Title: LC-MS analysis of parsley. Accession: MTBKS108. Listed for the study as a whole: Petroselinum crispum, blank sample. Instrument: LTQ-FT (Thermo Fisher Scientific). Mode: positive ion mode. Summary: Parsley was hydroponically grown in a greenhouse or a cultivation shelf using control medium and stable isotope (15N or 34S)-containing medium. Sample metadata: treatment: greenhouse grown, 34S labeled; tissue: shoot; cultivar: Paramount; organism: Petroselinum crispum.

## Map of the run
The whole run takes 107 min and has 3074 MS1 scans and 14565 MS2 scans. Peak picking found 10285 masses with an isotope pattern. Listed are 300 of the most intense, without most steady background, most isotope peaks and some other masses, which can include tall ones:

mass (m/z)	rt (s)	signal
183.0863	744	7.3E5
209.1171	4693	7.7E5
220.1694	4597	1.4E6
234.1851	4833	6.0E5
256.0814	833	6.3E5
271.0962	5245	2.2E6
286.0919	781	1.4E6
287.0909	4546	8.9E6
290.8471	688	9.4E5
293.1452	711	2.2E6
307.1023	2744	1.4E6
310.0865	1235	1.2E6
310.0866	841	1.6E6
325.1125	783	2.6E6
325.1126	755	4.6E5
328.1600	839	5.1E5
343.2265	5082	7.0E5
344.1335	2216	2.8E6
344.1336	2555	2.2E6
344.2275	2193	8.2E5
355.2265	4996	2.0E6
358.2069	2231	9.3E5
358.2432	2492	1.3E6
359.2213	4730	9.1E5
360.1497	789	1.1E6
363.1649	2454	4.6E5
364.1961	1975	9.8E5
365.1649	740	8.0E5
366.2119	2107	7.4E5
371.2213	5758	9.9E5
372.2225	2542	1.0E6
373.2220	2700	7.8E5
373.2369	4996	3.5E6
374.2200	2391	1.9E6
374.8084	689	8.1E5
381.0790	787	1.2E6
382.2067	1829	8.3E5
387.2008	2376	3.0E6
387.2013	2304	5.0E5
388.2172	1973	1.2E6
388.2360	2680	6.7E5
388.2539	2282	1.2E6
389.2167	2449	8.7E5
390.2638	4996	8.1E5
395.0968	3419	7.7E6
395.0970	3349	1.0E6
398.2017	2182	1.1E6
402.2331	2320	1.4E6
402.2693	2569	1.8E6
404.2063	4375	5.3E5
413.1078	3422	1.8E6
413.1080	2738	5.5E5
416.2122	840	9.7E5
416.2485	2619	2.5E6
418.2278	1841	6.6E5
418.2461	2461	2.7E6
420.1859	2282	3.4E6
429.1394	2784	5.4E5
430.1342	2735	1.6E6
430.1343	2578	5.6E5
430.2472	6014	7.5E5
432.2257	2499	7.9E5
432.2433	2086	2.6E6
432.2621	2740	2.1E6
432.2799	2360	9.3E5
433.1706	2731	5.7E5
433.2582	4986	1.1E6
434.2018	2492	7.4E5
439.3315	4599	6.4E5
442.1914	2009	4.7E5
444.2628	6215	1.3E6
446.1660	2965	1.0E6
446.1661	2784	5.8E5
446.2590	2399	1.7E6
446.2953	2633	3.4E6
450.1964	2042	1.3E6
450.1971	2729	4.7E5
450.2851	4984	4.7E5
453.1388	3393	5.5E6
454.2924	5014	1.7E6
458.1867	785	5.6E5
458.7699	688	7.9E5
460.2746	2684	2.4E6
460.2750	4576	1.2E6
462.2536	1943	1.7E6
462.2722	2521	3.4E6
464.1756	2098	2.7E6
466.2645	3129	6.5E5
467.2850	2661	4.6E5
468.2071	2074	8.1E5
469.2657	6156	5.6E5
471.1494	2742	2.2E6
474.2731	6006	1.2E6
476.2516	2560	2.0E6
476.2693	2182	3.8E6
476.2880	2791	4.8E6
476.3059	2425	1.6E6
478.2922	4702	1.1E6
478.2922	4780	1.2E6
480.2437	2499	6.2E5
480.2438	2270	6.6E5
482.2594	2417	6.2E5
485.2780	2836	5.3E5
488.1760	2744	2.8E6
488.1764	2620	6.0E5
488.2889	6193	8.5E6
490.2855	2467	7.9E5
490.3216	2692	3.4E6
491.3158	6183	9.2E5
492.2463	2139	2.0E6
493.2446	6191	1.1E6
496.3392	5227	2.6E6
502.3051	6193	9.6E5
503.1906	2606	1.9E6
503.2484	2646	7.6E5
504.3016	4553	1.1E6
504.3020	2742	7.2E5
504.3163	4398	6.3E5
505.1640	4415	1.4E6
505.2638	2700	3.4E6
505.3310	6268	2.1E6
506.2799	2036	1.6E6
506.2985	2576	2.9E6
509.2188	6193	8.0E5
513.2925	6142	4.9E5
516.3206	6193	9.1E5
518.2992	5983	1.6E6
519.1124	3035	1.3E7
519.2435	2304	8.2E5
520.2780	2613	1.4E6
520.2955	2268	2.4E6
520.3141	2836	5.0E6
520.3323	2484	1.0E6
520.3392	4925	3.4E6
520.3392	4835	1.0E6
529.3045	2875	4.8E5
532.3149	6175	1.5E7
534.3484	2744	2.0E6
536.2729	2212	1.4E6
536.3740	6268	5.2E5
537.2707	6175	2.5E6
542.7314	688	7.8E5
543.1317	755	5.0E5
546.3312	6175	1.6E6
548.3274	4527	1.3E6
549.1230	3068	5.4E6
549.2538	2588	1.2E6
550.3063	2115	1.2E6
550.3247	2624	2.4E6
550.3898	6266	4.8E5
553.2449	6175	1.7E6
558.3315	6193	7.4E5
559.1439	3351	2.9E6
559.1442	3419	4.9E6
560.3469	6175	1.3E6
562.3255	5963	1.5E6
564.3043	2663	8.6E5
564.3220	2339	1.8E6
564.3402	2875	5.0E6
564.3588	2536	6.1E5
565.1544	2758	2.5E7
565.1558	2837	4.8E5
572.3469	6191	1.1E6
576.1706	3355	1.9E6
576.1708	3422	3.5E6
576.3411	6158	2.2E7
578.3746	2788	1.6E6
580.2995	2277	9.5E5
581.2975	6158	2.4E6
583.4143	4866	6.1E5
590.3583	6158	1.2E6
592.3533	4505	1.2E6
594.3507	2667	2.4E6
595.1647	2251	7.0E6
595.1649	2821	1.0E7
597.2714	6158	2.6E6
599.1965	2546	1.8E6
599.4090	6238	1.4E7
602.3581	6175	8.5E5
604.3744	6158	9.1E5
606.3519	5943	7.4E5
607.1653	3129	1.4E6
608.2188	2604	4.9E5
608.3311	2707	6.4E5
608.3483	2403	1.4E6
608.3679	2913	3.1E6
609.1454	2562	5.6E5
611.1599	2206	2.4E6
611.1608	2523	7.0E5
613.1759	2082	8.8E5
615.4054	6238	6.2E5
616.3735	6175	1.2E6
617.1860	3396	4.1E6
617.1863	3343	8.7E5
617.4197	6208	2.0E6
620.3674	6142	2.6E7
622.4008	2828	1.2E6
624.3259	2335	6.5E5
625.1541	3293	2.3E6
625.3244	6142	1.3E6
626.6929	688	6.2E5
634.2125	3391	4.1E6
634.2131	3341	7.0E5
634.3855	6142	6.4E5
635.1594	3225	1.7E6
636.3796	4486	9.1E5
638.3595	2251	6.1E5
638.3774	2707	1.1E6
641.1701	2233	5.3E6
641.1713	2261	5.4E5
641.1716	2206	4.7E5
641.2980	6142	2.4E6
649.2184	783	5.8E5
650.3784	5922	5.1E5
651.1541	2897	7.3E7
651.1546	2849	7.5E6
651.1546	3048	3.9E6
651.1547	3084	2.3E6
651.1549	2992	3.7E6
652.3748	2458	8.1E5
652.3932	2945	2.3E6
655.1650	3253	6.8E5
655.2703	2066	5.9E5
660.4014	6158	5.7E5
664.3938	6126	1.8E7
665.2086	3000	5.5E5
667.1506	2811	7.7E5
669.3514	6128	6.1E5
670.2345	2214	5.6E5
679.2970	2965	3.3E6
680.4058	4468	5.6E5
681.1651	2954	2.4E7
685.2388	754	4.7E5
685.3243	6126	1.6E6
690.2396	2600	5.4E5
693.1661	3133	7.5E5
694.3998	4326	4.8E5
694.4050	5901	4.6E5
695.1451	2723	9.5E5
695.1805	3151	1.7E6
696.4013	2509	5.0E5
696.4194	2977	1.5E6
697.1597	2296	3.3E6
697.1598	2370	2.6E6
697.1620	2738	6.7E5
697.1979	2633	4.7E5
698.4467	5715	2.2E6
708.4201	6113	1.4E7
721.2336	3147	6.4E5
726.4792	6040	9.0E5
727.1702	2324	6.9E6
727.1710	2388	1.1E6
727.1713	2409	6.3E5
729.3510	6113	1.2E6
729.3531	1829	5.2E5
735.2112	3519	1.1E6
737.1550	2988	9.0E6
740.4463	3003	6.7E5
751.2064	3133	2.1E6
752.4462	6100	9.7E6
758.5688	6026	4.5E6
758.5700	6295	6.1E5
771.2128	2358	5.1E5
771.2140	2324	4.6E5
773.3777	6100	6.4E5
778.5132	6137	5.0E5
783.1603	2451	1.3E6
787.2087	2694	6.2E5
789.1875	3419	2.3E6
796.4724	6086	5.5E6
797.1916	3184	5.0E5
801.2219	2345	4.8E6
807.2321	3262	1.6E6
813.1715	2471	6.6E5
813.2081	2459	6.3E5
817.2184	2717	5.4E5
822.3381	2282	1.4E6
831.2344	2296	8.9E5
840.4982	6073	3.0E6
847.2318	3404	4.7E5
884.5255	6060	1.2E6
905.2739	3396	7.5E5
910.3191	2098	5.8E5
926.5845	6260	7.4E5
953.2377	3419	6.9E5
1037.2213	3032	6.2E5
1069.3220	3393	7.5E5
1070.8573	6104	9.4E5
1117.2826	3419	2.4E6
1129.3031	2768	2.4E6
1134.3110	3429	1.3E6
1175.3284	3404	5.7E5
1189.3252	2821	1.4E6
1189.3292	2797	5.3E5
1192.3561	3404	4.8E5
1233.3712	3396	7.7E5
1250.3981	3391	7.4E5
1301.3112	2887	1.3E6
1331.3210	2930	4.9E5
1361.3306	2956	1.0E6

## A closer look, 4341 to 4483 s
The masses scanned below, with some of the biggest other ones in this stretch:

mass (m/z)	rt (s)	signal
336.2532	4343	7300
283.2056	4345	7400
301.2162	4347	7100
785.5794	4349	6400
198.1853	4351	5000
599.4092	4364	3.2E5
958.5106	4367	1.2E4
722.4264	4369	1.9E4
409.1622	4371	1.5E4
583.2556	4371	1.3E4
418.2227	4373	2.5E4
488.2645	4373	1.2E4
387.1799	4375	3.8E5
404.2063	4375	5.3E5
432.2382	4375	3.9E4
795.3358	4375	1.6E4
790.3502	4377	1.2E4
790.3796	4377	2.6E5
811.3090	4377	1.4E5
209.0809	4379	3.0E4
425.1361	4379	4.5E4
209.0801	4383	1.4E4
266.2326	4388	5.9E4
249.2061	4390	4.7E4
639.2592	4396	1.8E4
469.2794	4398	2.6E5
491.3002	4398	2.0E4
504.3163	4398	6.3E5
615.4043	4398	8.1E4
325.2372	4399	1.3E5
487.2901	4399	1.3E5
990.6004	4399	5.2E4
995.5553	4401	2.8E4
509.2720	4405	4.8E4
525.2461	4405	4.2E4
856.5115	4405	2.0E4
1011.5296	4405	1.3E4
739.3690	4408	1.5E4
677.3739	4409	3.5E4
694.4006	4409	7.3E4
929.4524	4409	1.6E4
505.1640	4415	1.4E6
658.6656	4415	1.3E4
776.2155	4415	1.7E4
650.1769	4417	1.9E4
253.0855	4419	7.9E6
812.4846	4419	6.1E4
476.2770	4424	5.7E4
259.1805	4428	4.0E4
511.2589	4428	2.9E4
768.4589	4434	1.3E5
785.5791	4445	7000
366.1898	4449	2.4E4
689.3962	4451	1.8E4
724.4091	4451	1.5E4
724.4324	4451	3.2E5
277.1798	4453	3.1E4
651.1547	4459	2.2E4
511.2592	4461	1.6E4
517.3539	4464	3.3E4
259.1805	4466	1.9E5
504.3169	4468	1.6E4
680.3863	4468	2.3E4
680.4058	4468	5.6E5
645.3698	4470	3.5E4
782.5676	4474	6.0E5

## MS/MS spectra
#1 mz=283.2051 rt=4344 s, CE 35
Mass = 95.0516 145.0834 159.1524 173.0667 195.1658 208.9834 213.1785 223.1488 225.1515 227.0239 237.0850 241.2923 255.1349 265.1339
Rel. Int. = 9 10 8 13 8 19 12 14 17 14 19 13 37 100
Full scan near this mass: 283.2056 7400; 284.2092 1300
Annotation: Best ion formula, uncertain: C20H27O+. This scan alone may not settle the call. Much of the strong signal is not assigned to this ion.

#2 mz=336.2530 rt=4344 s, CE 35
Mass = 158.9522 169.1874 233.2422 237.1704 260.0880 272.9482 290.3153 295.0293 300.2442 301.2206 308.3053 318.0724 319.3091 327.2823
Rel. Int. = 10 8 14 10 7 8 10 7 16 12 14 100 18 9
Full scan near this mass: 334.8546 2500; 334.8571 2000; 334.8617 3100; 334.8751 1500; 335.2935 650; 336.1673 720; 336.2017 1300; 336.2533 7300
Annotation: Best ion formula, uncertain: C20H34NO3+. Much of the strong signal is not assigned to this ion.

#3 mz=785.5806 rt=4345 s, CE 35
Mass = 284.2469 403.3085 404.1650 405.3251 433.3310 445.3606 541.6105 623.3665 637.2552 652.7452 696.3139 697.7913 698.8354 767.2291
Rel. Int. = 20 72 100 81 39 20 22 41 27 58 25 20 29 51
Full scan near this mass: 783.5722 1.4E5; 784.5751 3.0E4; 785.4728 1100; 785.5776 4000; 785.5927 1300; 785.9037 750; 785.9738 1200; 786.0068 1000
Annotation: Best ion formula, uncertain: C43H82N2O8P+. The spectrum may be mixed.

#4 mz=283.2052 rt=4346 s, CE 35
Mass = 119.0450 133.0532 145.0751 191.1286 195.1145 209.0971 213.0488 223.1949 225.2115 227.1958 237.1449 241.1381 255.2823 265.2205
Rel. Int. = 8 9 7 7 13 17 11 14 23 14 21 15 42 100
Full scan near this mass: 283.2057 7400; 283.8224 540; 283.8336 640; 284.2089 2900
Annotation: Best ion formula, uncertain: C20H27O+. This scan alone may not settle the call. Much of the strong signal is not assigned to this ion.

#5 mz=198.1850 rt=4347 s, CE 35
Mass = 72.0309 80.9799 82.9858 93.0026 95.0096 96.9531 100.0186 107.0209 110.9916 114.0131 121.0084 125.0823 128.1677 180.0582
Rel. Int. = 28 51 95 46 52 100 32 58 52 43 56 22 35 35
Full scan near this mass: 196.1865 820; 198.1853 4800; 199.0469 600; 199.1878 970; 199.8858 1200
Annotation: Best ion formula, uncertain: C12H24NO+. Much of the strong signal is not assigned to this ion.

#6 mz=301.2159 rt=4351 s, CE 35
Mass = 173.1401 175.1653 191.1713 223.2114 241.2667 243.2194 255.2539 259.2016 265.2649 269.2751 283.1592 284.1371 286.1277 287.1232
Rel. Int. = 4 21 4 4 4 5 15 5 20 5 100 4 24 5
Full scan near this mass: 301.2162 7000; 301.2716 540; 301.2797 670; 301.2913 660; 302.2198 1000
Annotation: Best ion formula, uncertain: C20H29O2+. Another ion of the same compound would help confirm this. Much of the strong signal is not assigned to this ion.

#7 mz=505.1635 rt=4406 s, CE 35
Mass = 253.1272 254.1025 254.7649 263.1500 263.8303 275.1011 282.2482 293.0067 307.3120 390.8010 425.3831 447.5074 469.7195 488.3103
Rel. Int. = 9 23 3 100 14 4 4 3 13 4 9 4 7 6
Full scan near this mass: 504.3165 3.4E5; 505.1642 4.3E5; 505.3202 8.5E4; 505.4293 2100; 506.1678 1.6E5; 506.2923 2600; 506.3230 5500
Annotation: Candidate ion formulas, none certain: C24H29N2O8S+, score 0.23.

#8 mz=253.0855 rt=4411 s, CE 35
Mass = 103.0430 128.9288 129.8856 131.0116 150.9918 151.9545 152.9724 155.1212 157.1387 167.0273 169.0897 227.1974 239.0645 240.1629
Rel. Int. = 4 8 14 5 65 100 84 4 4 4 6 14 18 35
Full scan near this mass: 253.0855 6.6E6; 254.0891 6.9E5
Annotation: Best ion formula, uncertain: C16H13O3+. This scan alone may not settle the call. Much of the strong signal is not assigned to this ion.

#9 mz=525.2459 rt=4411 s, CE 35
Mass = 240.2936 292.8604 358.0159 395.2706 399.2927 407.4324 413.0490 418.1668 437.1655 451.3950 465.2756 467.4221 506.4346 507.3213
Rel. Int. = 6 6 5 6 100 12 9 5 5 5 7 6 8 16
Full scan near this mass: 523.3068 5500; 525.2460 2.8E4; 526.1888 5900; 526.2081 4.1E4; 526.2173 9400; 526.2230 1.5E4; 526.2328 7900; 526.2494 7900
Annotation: Candidate ion formulas, none certain: C25H42N4O2PS2+, score 0.11.

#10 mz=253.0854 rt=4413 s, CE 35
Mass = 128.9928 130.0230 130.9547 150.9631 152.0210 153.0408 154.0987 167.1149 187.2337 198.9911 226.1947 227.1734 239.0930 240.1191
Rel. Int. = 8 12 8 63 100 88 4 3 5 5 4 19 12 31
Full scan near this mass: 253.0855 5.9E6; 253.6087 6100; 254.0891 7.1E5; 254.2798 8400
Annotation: Best ion formula, uncertain: C16H13O3+. This scan alone may not settle the call. Much of the strong signal is not assigned to this ion.

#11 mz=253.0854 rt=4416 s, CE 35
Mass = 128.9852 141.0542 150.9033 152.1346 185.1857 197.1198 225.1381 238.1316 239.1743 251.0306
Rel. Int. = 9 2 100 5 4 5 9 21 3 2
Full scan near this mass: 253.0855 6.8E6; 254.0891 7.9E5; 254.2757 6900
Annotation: Best ion formula, uncertain: C16H13O3+. This scan alone may not settle the call. Much of the strong signal is not assigned to this ion.

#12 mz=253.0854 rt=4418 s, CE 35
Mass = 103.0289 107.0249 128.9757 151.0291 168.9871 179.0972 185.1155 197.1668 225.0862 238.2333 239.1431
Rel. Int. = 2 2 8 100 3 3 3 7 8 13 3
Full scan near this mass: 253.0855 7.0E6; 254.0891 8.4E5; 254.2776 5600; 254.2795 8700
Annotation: Best ion formula, uncertain: C16H13O3+. This scan alone may not settle the call. Much of the strong signal is not assigned to this ion.

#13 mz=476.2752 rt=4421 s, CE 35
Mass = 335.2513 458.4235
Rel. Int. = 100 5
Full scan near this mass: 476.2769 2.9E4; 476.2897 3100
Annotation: Best ion formula, uncertain: C23H43NO7P+. This scan alone may not settle the call. Estimated probability 0.70.

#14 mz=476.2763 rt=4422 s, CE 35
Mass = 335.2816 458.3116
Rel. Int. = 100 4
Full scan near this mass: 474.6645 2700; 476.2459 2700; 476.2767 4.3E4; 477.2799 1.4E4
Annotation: A weak lead: LPE 18:3, C23H42NO7P, [M+H]+. This scan alone may not settle the call. Estimated probability 0.67.
Annotated peaks: 335.2816 C21H37NO2+•

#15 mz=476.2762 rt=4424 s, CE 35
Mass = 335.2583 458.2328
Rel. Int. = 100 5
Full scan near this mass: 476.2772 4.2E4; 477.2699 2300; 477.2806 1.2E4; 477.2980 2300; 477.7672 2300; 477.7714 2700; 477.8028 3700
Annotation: Best ion formula, uncertain: C23H43NO7P+. Estimated probability 0.88. Likely class: Glycerophospholipids.
Annotated peaks: 335.2583 C21H35O3+

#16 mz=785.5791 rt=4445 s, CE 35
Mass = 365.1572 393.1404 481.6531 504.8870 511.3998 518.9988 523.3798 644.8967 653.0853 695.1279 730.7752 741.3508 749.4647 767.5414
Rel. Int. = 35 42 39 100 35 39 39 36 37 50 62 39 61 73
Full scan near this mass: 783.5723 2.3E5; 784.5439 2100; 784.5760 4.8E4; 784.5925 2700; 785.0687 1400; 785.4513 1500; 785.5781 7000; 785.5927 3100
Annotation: Best ion formula, uncertain: C43H82N2O8P+. Much of the strong signal is not assigned to this ion. The spectrum may be mixed.

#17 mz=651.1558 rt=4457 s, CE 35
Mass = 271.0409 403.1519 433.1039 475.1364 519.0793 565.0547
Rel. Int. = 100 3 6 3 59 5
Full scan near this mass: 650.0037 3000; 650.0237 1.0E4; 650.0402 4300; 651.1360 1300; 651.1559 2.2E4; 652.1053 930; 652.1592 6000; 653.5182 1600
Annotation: The ion is C29H31O17+. This scan alone may not settle the call.

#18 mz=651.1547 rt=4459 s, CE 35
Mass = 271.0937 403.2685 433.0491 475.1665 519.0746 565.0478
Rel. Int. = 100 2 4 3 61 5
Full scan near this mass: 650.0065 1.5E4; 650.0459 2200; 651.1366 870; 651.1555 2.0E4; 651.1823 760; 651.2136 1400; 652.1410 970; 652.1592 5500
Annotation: The ion is C29H31O17+. This scan alone may not settle the call. Much of the strong signal is not assigned to this ion.

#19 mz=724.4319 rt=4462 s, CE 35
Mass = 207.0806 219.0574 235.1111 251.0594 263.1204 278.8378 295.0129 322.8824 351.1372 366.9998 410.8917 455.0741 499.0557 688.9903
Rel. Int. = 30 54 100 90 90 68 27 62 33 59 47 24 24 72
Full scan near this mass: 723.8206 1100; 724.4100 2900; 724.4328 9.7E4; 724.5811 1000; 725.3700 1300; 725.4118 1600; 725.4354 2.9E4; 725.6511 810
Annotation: Candidate ion formulas, none certain: C35H68NO10P2+, score 0.40.

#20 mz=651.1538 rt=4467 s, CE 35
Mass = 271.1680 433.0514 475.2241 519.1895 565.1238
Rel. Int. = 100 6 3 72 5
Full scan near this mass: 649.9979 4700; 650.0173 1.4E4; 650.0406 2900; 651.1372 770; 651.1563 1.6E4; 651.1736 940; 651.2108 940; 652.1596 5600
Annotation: The ion is C29H31O17+. This scan alone may not settle the call.

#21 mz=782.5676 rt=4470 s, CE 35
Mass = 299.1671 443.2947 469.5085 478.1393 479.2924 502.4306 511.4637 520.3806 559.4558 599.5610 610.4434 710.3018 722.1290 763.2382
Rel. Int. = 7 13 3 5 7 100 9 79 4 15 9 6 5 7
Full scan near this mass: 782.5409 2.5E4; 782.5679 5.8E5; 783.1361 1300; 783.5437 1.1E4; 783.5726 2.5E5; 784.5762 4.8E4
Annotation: Best ion formula, uncertain: C44H81NO8P+. Estimated probability 0.74.
Annotated peaks: 610.4434 C31H65NO8P+; 599.5610 C37H75O5+; 479.2924 C27H44O5P+

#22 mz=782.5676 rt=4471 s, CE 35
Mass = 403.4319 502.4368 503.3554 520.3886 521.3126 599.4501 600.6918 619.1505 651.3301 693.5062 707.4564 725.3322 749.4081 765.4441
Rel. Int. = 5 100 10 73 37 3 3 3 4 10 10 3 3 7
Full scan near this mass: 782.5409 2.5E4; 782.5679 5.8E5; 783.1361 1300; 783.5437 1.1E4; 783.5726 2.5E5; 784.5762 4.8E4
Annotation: A weak lead: PC 36:4, C44H80NO8P, [M+H]+. Estimated probability 0.59.
Annotated peaks: 502.4368 C29H61NO3P+

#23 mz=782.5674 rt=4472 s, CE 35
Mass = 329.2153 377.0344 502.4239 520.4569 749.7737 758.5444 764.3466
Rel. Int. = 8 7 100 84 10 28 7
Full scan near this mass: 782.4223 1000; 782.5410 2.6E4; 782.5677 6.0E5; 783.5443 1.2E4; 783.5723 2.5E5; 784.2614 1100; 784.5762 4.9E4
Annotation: Best ion formula, uncertain: C44H81NO8P+. This scan alone may not settle the call.

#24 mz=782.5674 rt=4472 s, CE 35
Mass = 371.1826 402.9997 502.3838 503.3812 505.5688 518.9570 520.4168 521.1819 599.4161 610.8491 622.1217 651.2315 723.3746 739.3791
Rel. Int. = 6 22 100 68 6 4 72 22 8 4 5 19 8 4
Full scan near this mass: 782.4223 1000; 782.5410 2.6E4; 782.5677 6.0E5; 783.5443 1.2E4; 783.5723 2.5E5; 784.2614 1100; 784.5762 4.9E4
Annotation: Best ion formula, uncertain: C44H81NO8P+. This scan alone may not settle the call.

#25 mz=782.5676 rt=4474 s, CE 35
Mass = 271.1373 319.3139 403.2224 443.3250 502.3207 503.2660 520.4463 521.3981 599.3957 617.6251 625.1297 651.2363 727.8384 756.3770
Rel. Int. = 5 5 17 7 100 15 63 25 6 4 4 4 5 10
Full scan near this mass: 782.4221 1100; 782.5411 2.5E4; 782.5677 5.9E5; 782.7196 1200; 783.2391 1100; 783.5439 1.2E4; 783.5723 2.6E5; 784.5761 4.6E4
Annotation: Best ion formula, uncertain: C44H81NO8P+. This scan alone may not settle the call.

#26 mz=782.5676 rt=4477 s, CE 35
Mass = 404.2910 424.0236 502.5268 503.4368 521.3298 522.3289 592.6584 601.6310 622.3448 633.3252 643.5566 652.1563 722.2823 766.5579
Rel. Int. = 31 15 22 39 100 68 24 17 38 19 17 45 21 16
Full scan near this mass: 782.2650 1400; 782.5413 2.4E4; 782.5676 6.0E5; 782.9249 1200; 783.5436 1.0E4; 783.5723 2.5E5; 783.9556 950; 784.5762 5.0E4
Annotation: Best ion formula, uncertain: C44H81NO8P+. This scan alone may not settle the call.

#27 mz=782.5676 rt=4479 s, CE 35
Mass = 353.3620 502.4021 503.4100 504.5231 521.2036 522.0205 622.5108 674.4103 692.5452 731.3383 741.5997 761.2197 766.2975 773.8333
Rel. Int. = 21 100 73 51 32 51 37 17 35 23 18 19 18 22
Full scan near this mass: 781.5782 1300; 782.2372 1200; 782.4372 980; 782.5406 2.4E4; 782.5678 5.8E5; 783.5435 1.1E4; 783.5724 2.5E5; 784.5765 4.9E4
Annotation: A weak lead: PC 36:4, C44H80NO8P, [M+H]+.

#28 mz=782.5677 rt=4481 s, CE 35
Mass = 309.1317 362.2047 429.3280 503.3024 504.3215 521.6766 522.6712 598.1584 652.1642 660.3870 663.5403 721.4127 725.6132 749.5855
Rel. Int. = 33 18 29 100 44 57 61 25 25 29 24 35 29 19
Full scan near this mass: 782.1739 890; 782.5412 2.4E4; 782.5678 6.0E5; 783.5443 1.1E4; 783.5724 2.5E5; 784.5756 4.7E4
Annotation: Best ion formula, uncertain: C44H81NO8P+. This scan alone may not settle the call.

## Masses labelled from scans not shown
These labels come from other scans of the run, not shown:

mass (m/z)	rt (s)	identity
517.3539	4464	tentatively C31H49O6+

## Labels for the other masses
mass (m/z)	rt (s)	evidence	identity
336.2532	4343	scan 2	tentatively C20H34NO3+ (the spectrum may be mixed)
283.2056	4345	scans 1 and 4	tentatively C20H27O+ (the spectrum may be mixed)
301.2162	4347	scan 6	tentatively C20H29O2+ (the spectrum may be mixed)
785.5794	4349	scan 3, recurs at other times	tentatively C43H82N2O8P+ (the spectrum may be mixed) (perhaps background, or a peak's tail)
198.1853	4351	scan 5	tentatively C12H24NO+ (the spectrum may be mixed)
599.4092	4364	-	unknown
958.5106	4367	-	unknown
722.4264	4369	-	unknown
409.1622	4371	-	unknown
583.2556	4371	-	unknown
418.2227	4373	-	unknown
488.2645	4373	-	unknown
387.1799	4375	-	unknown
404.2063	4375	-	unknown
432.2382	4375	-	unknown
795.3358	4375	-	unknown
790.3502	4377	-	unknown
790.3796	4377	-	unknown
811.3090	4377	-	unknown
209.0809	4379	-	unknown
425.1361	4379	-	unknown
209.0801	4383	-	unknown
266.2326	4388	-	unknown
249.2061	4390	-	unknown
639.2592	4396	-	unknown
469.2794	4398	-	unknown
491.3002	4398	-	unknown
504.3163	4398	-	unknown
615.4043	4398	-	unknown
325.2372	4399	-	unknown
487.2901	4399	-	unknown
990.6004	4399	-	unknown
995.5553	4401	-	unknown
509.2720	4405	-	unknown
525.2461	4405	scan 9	unknown
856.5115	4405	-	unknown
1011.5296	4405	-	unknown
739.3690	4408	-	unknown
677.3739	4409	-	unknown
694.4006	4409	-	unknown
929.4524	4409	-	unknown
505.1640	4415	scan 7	unknown
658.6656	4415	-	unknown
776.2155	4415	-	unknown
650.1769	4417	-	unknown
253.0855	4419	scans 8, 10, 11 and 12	tentatively C16H13O3+ (the spectrum may be mixed)
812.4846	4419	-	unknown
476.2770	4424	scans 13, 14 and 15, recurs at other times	tentatively LPE 18:3, C23H42NO7P [M+H]+ (perhaps background, or a peak's tail)
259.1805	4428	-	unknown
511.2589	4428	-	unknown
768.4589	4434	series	probably an ethoxylated polymer, in a series 44.026 Da apart in neutral mass
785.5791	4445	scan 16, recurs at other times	tentatively C43H82N2O8P+ (the spectrum may be mixed) (perhaps background, or a peak's tail)
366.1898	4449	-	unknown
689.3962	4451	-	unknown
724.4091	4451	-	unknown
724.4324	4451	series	probably an ethoxylated polymer, in a series 44.026 Da apart in neutral mass
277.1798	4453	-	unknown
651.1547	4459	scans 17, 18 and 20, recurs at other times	probably C29H31O17+ (perhaps background, or a peak's tail)
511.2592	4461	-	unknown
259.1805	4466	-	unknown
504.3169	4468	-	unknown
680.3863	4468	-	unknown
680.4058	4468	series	probably an ethoxylated polymer, in a series 44.026 Da apart in neutral mass
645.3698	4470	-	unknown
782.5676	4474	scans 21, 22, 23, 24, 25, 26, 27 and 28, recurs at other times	tentatively PC 36:4, C44H80NO8P [M+H]+ (perhaps background, or a peak's tail)